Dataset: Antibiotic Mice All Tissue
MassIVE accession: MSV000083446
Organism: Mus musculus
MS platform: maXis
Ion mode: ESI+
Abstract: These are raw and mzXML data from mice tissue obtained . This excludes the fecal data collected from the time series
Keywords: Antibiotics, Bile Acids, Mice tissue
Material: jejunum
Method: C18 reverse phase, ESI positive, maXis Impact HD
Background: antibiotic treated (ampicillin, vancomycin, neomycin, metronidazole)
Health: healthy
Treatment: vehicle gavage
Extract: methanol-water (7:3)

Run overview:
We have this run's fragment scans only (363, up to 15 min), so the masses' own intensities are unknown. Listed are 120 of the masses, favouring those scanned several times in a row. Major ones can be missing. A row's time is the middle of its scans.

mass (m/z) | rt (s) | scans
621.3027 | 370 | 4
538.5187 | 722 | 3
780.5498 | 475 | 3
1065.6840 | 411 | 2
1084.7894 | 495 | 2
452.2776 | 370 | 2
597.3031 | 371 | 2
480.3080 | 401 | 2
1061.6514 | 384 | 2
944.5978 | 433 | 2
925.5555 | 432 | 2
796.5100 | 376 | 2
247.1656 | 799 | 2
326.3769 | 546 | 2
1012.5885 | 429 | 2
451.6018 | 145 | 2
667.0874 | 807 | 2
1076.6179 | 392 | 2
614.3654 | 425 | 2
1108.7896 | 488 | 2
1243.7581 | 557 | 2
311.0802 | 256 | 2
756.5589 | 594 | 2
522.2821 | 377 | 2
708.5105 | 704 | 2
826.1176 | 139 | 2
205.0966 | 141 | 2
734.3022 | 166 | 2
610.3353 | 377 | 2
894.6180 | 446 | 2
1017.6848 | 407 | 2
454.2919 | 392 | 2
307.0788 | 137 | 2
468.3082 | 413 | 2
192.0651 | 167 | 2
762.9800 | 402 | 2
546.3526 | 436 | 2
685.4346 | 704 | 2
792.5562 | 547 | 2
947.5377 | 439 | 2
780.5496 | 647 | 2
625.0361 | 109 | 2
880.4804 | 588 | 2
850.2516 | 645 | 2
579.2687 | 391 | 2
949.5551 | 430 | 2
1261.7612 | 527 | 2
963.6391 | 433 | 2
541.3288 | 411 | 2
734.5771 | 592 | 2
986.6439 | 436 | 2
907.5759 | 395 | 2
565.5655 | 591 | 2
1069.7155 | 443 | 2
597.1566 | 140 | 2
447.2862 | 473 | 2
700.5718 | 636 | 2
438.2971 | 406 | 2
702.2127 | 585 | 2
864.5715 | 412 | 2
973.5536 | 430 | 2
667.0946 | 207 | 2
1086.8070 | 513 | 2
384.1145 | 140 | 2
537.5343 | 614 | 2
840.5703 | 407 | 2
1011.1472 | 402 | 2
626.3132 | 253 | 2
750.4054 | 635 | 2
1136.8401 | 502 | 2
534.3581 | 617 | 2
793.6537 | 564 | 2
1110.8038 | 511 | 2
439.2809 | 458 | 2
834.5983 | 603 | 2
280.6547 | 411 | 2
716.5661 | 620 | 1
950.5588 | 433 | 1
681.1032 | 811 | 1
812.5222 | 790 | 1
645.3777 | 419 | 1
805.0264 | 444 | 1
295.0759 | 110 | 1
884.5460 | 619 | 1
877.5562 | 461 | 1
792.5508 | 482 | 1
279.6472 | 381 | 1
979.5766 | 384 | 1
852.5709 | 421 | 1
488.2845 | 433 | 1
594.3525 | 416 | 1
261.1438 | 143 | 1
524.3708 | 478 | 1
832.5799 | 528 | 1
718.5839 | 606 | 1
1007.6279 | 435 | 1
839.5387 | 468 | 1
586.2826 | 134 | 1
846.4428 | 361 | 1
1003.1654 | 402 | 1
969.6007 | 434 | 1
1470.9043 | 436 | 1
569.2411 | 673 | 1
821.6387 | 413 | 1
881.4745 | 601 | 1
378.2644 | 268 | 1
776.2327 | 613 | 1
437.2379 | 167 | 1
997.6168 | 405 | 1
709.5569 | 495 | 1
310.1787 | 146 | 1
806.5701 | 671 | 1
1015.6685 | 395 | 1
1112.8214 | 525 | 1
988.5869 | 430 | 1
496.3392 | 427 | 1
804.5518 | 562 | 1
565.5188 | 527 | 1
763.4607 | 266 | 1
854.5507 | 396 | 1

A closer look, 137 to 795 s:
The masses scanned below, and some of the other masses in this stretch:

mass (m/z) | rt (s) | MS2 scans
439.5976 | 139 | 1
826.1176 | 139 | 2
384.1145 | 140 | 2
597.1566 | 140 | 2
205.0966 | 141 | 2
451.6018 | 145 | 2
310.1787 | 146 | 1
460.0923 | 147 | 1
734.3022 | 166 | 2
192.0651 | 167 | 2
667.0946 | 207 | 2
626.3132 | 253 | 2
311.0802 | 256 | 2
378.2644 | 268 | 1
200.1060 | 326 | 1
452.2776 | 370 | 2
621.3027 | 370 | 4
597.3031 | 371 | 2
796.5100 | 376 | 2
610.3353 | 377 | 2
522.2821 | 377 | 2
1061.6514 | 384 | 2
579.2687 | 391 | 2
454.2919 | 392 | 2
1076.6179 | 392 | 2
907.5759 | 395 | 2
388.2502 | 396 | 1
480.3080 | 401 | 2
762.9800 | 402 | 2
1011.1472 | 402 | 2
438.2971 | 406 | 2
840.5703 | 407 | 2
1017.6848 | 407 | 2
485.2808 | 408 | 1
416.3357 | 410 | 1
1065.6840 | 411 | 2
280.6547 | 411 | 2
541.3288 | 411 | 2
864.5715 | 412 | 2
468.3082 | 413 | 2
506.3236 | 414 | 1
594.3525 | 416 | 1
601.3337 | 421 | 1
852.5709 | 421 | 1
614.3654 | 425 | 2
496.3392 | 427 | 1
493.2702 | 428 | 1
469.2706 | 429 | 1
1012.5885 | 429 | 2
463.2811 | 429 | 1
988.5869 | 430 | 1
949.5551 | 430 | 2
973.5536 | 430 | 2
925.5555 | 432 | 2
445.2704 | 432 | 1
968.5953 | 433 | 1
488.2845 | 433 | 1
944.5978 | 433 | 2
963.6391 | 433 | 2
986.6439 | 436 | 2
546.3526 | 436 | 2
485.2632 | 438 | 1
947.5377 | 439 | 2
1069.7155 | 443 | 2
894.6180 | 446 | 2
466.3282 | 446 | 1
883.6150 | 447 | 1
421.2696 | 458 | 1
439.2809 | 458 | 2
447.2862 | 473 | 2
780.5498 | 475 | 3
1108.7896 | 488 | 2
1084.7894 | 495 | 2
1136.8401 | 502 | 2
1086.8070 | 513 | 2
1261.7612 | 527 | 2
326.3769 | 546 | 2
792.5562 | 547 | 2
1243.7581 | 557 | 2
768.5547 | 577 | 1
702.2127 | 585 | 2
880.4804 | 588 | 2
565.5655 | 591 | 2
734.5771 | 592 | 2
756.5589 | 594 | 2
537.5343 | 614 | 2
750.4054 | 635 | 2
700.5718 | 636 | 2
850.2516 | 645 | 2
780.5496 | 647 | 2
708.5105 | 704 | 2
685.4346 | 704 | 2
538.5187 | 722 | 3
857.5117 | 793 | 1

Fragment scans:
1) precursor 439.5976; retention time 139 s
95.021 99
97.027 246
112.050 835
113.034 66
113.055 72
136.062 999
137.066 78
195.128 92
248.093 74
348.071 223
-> Small ions: 113.034 C4H5N2O2+, 112.050 C4H6N3O+.

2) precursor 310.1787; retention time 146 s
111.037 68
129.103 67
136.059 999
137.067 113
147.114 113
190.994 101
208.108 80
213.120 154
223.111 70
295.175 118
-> Small ions: 129.103 C6H13N2O+.

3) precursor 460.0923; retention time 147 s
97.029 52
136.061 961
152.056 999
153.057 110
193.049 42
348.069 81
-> Small ions: 136.061 C5H6N5+, 97.029 C5H5O2+. Often a marker: 136.061 (protonated adenine); isomers are possible.

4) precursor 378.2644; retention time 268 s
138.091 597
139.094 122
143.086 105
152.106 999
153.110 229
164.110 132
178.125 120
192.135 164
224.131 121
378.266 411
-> Small ions: 138.091 C8H12NO+. Formula candidates: C22H36NO4+ 0.15.

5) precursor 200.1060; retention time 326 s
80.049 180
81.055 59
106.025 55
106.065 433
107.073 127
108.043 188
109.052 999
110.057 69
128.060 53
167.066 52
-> Ion C13H14NO+, likely [M+H]+ of C13H13NO; structure open. Likely class: Benzene and substituted derivatives. A better scan would help confirm this.
Annotated peaks: 80.049 = C5H6N+; 106.065 = C7H8N+ (C6H6O lost); 107.073 = C7H9N+•; 108.043 = C6H6NO+ (C7H8 lost); 109.052 = C6H7NO+•

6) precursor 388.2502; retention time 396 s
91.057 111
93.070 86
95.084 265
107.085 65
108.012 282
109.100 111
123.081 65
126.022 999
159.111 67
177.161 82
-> Small ions: 109.100 C8H13+, 107.085 C8H11+. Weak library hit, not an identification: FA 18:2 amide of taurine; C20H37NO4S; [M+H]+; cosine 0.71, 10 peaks.

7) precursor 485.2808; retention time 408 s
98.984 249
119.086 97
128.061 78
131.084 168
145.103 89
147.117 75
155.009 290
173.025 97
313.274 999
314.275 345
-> Small ions: 147.117 C11H15+, 131.084 C10H11+.

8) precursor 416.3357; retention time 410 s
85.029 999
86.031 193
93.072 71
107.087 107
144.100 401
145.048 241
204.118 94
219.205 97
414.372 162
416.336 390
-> Best ion formula, uncertain: C23H46NO5+.
Annotated peaks: 85.029 = C4H5O2+; 145.048 = C6H9O4+; 416.336 = C23H46NO5+ (precursor)

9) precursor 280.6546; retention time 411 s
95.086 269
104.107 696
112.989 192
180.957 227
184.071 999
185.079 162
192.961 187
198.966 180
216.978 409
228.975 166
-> Not annotated.

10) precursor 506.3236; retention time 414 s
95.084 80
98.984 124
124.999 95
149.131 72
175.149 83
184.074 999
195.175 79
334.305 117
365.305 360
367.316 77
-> Best ion formula, uncertain: C25H49NO7P+. Likely class: Glycerophospholipids.
Annotated peaks: 98.984 = H4O4P+; 124.999 = C2H6O4P+; 365.305 = C23H41O3+

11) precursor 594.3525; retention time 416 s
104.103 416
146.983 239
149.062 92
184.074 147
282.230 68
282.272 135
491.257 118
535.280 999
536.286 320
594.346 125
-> Ion formula C30H54NNaO7P+; adduct and structure open. A better scan would help confirm this.

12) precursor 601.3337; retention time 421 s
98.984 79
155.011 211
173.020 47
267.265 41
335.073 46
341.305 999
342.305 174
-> Probably LPI 18:0, C27H53O12P, as [M+H]+.
Annotated peaks: 98.984 = H4O4P+; 155.011 = C3H8O5P+; 173.020 = C3H10O6P+; 335.073 = C9H20O11P+; 341.305 = C21H41O3+

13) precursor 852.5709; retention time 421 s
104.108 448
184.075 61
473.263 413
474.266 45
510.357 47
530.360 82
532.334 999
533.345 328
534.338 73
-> Best ion formula, uncertain: C47H83NO10P+.
Annotated peaks: 104.108 = C5H14NO+; 184.075 = C12H10NO+; 473.263 = C24H42O7P+; 510.357 = C32H48NO4+; 530.360 = C28H53NO6P+

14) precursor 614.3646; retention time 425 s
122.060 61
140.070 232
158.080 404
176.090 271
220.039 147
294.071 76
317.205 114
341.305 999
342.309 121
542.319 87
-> Small ions: 140.070 C7H10NO2+, 122.060 C7H8NO+.

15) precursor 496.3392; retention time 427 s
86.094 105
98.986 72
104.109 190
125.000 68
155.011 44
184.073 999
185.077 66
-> Ion formula C24H51NO7P+; adduct and structure open. Likely class: Glycerophospholipids. A better scan would help confirm this.
Annotated peaks: 125.000 = C2H6O4P+; 184.073 = C5H15NO4P+

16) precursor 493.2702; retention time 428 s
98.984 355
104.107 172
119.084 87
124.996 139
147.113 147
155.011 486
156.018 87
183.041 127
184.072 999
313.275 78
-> Small ions: 104.107 C5H14NO+. Often a marker: 104.107 (choline); isomers are possible.

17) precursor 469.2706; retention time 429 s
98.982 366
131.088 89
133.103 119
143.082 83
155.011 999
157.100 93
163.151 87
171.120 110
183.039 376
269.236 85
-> Small ions: 157.100 C12H13+.

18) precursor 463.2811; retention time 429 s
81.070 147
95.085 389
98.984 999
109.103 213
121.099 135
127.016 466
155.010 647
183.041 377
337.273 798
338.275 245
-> [M+H]+ of C23H43O7P; a weak lead is CCCCCC=CCC=CCCCCCCCC(=O)OCC(O)COP(=O)(O)OCC or something close to it. Likely class: Glycerophospholipids.
Candidates for C23H43O7P [M+H]+, with the chance of each: CCCCCC=CCC=CCCCCCCCC(=O)OCC(O)COP(=O)(O)OCC, p=41%; CCCCCC=CCC=CCCCCCCCC(=O)OC(CO)COP(=O)(O)OCC (in silico), p=5%; not listed, p=54%
Annotated peaks: 81.070 = C6H9+; 95.085 = C7H11+; 98.984 = H4O4P+; 127.016 = C2H8O4P+; 155.010 = C3H8O5P+; 183.041 = C5H12O5P+; 337.273 = C21H37O3+

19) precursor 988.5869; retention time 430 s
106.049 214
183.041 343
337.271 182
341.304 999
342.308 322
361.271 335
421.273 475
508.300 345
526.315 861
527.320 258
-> Small ions: 106.049 C3H8NO3+.

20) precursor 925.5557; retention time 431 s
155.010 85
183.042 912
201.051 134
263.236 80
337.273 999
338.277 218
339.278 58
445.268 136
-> [2M+H]+ of C23H43O7P; a weak lead is CCCCCC=CCC=CCCCCCCCC(=O)OCC(O)COP(=O)(O)OCC or something close to it. Likely class: Glycerophospholipids. Another ion of the same compound would help confirm this.
Annotated peaks: 155.010 = C3H8O5P+; 183.042 = C5H12O5P+; 201.051 = C5H14O6P+; 263.236 = C18H31O+; 337.273 = C21H37O3+; 445.268 = C23H42O6P+

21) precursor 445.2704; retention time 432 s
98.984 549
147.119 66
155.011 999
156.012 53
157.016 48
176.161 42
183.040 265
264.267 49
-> Elutes with scan 18, and the two masses fit one molecule, C23H43O7P, as [M+H]+ there and [M+H-H2O]+ here. Going by this scan only: Best ion formula, uncertain: C25H42KO4+. Another ion of the same compound would help confirm this.
Annotated peaks: 98.984 = C2H4KO2+; 155.011 = C5H8KO3+

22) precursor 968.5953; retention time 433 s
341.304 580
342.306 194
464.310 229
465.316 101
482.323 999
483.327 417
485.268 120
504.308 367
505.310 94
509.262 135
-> Best ion formula, uncertain: C46H93NNaO14P2+. Another ion of the same compound would help confirm this.
Annotated peaks: 341.304 = C21H41O3+

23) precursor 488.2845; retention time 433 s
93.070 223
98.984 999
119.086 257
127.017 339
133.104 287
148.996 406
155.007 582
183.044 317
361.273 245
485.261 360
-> Small ions: 93.070 C7H9+.

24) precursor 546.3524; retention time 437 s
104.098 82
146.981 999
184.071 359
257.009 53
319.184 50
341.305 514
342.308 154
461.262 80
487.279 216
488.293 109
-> Probably LPC 18:0, C26H54NO7P, as [M+Na]+.
Annotated peaks: 146.981 = C2H5NaO4P+; 341.305 = C21H41O3+; 461.262 = C21H43NaO7P+ (C5H11N lost); 487.279 = C23H45NaO7P+ (C3H9N lost)

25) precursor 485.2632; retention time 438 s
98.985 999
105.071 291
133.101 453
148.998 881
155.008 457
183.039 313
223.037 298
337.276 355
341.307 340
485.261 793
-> Ion formula C23H43NaO7P+; adduct and structure open. Another ion of the same compound would help confirm this.

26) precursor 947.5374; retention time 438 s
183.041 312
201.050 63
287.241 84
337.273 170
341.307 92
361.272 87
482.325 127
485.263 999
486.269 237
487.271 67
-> Ion C46H86NaO14P2+, likely [2M+Na]+ of C23H43O7P; structure open. Likely class: Glycerophospholipids. Another ion of the same compound would help confirm this.
Annotated peaks: 337.273 = C21H37O3+; 361.272 = C23H37O3+

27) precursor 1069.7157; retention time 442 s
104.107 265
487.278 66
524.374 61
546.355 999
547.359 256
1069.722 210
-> Ion formula C52H108N2NaO14P2+; adduct and structure open. Much of the strong signal is not assigned to this ion.

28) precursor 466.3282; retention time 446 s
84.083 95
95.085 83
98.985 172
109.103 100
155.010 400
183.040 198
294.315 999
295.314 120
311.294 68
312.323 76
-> Ion C23H49NO6P+, likely [M+H]+ of C23H48NO6P; structure open. Likely class: Glycerophospholipids.
Annotated peaks: 95.085 = C7H11+; 98.985 = H4O4P+; 155.010 = C3H8O5P+; 183.040 = C5H12O5P+; 294.315 = C20H40N+; 311.294 = C20H39O2+

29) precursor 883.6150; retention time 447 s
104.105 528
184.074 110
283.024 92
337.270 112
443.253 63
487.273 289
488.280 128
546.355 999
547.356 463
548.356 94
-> Best ion formula, uncertain: C48H88N2O10P+. A better scan would help confirm this.

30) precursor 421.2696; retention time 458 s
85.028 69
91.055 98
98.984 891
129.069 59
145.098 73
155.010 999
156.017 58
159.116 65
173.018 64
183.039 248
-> Small ions: 159.116 C12H15+, 129.069 C10H9+, 85.028 C4H5O2+.

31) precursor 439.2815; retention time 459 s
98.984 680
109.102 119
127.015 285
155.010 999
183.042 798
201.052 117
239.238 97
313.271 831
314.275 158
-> [M+H]+ of C21H43O7P; a weak lead is CCCCCCCCCCCCCCCC(=O)OCC(O)COP(=O)(O)OCC or something close to it. Likely class: Glycerophospholipids.
Annotated peaks: 98.984 = H4O4P+; 109.102 = C8H13+; 127.015 = C2H8O4P+; 155.010 = C3H8O5P+; 183.042 = C5H12O5P+; 201.052 = C5H14O6P+

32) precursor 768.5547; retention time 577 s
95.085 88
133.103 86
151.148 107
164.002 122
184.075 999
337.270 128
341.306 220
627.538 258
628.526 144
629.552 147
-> Best ion formula, uncertain: C43H79NO8P+. Likely class: Glycerophospholipids.
Annotated peaks: 95.085 = C7H11+; 151.148 = C11H19+; 341.306 = C24H39N+•

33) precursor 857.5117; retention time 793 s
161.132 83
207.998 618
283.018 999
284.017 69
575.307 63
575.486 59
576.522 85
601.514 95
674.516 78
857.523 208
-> A weak lead: PI 34:2, C43H79O13P, [M+Na]+.
Annotated peaks: 161.132 = C12H17+; 283.018 = C6H13NaO9P+; 575.486 = C33H67O7+

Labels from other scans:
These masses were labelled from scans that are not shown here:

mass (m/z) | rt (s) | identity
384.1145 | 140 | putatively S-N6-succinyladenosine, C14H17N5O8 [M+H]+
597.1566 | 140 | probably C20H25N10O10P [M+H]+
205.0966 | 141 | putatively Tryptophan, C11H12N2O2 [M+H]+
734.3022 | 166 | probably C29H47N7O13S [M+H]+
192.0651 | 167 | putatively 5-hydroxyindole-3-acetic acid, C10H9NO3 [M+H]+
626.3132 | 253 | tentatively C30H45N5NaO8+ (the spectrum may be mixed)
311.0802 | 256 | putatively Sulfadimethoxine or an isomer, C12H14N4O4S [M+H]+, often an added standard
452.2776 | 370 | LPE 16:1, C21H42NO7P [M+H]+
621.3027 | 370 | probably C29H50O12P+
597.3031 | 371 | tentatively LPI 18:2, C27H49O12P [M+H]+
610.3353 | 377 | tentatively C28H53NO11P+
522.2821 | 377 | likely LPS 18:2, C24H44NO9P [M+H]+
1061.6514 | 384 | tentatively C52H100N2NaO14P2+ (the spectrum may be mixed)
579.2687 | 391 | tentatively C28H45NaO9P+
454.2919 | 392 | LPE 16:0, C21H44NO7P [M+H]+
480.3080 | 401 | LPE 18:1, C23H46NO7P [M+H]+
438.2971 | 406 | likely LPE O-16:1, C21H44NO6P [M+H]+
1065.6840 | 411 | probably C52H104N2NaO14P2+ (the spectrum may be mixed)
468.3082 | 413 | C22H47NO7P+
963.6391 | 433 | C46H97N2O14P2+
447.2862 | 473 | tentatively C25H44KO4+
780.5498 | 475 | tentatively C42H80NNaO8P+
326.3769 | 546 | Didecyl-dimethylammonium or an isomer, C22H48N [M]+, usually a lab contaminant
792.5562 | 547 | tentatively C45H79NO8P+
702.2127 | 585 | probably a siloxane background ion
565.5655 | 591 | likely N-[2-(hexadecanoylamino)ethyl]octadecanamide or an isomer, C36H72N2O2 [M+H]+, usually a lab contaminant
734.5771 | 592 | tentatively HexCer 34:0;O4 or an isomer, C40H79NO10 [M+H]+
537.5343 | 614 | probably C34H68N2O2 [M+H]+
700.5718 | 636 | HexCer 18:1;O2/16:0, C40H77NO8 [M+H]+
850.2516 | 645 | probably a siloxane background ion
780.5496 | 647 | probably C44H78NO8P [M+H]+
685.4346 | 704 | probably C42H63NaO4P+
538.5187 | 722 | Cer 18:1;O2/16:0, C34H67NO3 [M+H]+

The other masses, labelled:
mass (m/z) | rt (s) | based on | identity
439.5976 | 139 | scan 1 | unknown
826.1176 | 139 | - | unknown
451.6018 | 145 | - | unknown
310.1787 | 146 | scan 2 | unknown
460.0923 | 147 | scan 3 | unknown
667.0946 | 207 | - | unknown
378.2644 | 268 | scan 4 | unknown
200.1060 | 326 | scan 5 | probably C13H13NO [M+H]+
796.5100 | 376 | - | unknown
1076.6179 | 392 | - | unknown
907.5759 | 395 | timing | probably [2M+H]+ of the molecule that gives 454.2919 (LPE 16:0)
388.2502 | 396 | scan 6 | unknown
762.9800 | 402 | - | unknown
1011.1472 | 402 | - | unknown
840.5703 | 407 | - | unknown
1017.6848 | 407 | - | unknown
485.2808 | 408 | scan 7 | unknown
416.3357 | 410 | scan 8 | tentatively C23H46NO5+
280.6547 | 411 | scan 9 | unknown
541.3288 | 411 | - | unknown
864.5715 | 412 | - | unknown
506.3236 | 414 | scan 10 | tentatively C25H49NO7P+
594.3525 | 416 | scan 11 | probably C30H54NNaO7P+
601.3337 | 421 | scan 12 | likely LPI 18:0, C27H53O12P [M+H]+
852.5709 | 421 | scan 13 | tentatively C47H83NO10P+
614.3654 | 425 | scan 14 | unknown
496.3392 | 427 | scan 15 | probably C24H51NO7P+
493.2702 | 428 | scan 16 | unknown
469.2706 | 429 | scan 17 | unknown
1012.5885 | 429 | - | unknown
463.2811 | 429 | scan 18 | tentatively CCCCCC=CCC=CCCCCCCCC(=O)OCC(O)COP(=O)(O)OCC or an isomer, C23H43O7P [M+H]+
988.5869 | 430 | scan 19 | unknown
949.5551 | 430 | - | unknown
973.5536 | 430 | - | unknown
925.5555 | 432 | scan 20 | tentatively CCCCCC=CCC=CCCCCCCCC(=O)OCC(O)COP(=O)(O)OCC or an isomer, C23H43O7P [2M+H]+
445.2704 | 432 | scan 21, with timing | tentatively C25H42KO4+, though it may just be [M+H-H2O]+ of the molecule that gives 463.2811 (tentatively CCCCCC=CCC=CCCCCCCCC(=O)OCC(O)COP(=O)(O)OCC or an isomer)
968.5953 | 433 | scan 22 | tentatively C46H93NNaO14P2+
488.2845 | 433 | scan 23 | unknown
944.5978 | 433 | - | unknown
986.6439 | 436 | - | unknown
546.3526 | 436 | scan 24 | likely LPC 18:0, C26H54NO7P [M+Na]+
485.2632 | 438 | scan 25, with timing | probably [M+Na]+ of the molecule that gives 947.5377 (C23H43O7P)
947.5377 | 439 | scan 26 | probably C23H43O7P [2M+Na]+
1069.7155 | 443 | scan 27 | probably C52H108N2NaO14P2+ (the spectrum may be mixed)
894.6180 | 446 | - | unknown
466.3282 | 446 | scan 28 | probably C23H48NO6P [M+H]+
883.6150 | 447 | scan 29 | tentatively C48H88N2O10P+
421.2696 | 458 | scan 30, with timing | probably [M+H-H2O]+ of the molecule that gives 439.2809 (tentatively CCCCCCCCCCCCCCCC(=O)OCC(O)COP(=O)(O)OCC or an isomer)
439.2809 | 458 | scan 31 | tentatively CCCCCCCCCCCCCCCC(=O)OCC(O)COP(=O)(O)OCC or an isomer, C21H43O7P [M+H]+
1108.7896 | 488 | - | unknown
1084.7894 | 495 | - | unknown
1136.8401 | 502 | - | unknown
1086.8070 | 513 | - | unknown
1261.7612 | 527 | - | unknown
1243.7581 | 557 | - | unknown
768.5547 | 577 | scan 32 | tentatively C43H79NO8P+
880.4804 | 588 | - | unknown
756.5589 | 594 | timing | probably [M+Na]+ of the molecule that gives 734.5771 (tentatively HexCer 34:0;O4 or an isomer)
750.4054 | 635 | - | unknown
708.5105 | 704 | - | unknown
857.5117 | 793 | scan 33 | tentatively PI 34:2, C43H79O13P [M+Na]+

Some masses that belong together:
- At 392 s, 2 masses probably come from one molecule, LPE 16:0 (C21H44NO7P): 454.2919 [M+H]+ and 907.5759 [2M+H]+.
- At 439 s, 2 masses probably come from one molecule, C23H43O7P: 947.5377 [2M+Na]+ and 485.2632 [M+Na]+.
- At 458 s, 2 masses probably come from one molecule, tentatively CCCCCCCCCCCCCCCC(=O)OCC(O)COP(=O)(O)OCC or an isomer (C21H43O7P): 439.2809 [M+H]+ and 421.2696 [M+H-H2O]+.
- At 592 s, 2 masses probably come from one molecule, tentatively HexCer 34:0;O4 or an isomer (C40H79NO10): 734.5771 [M+H]+ and 756.5589 [M+Na]+.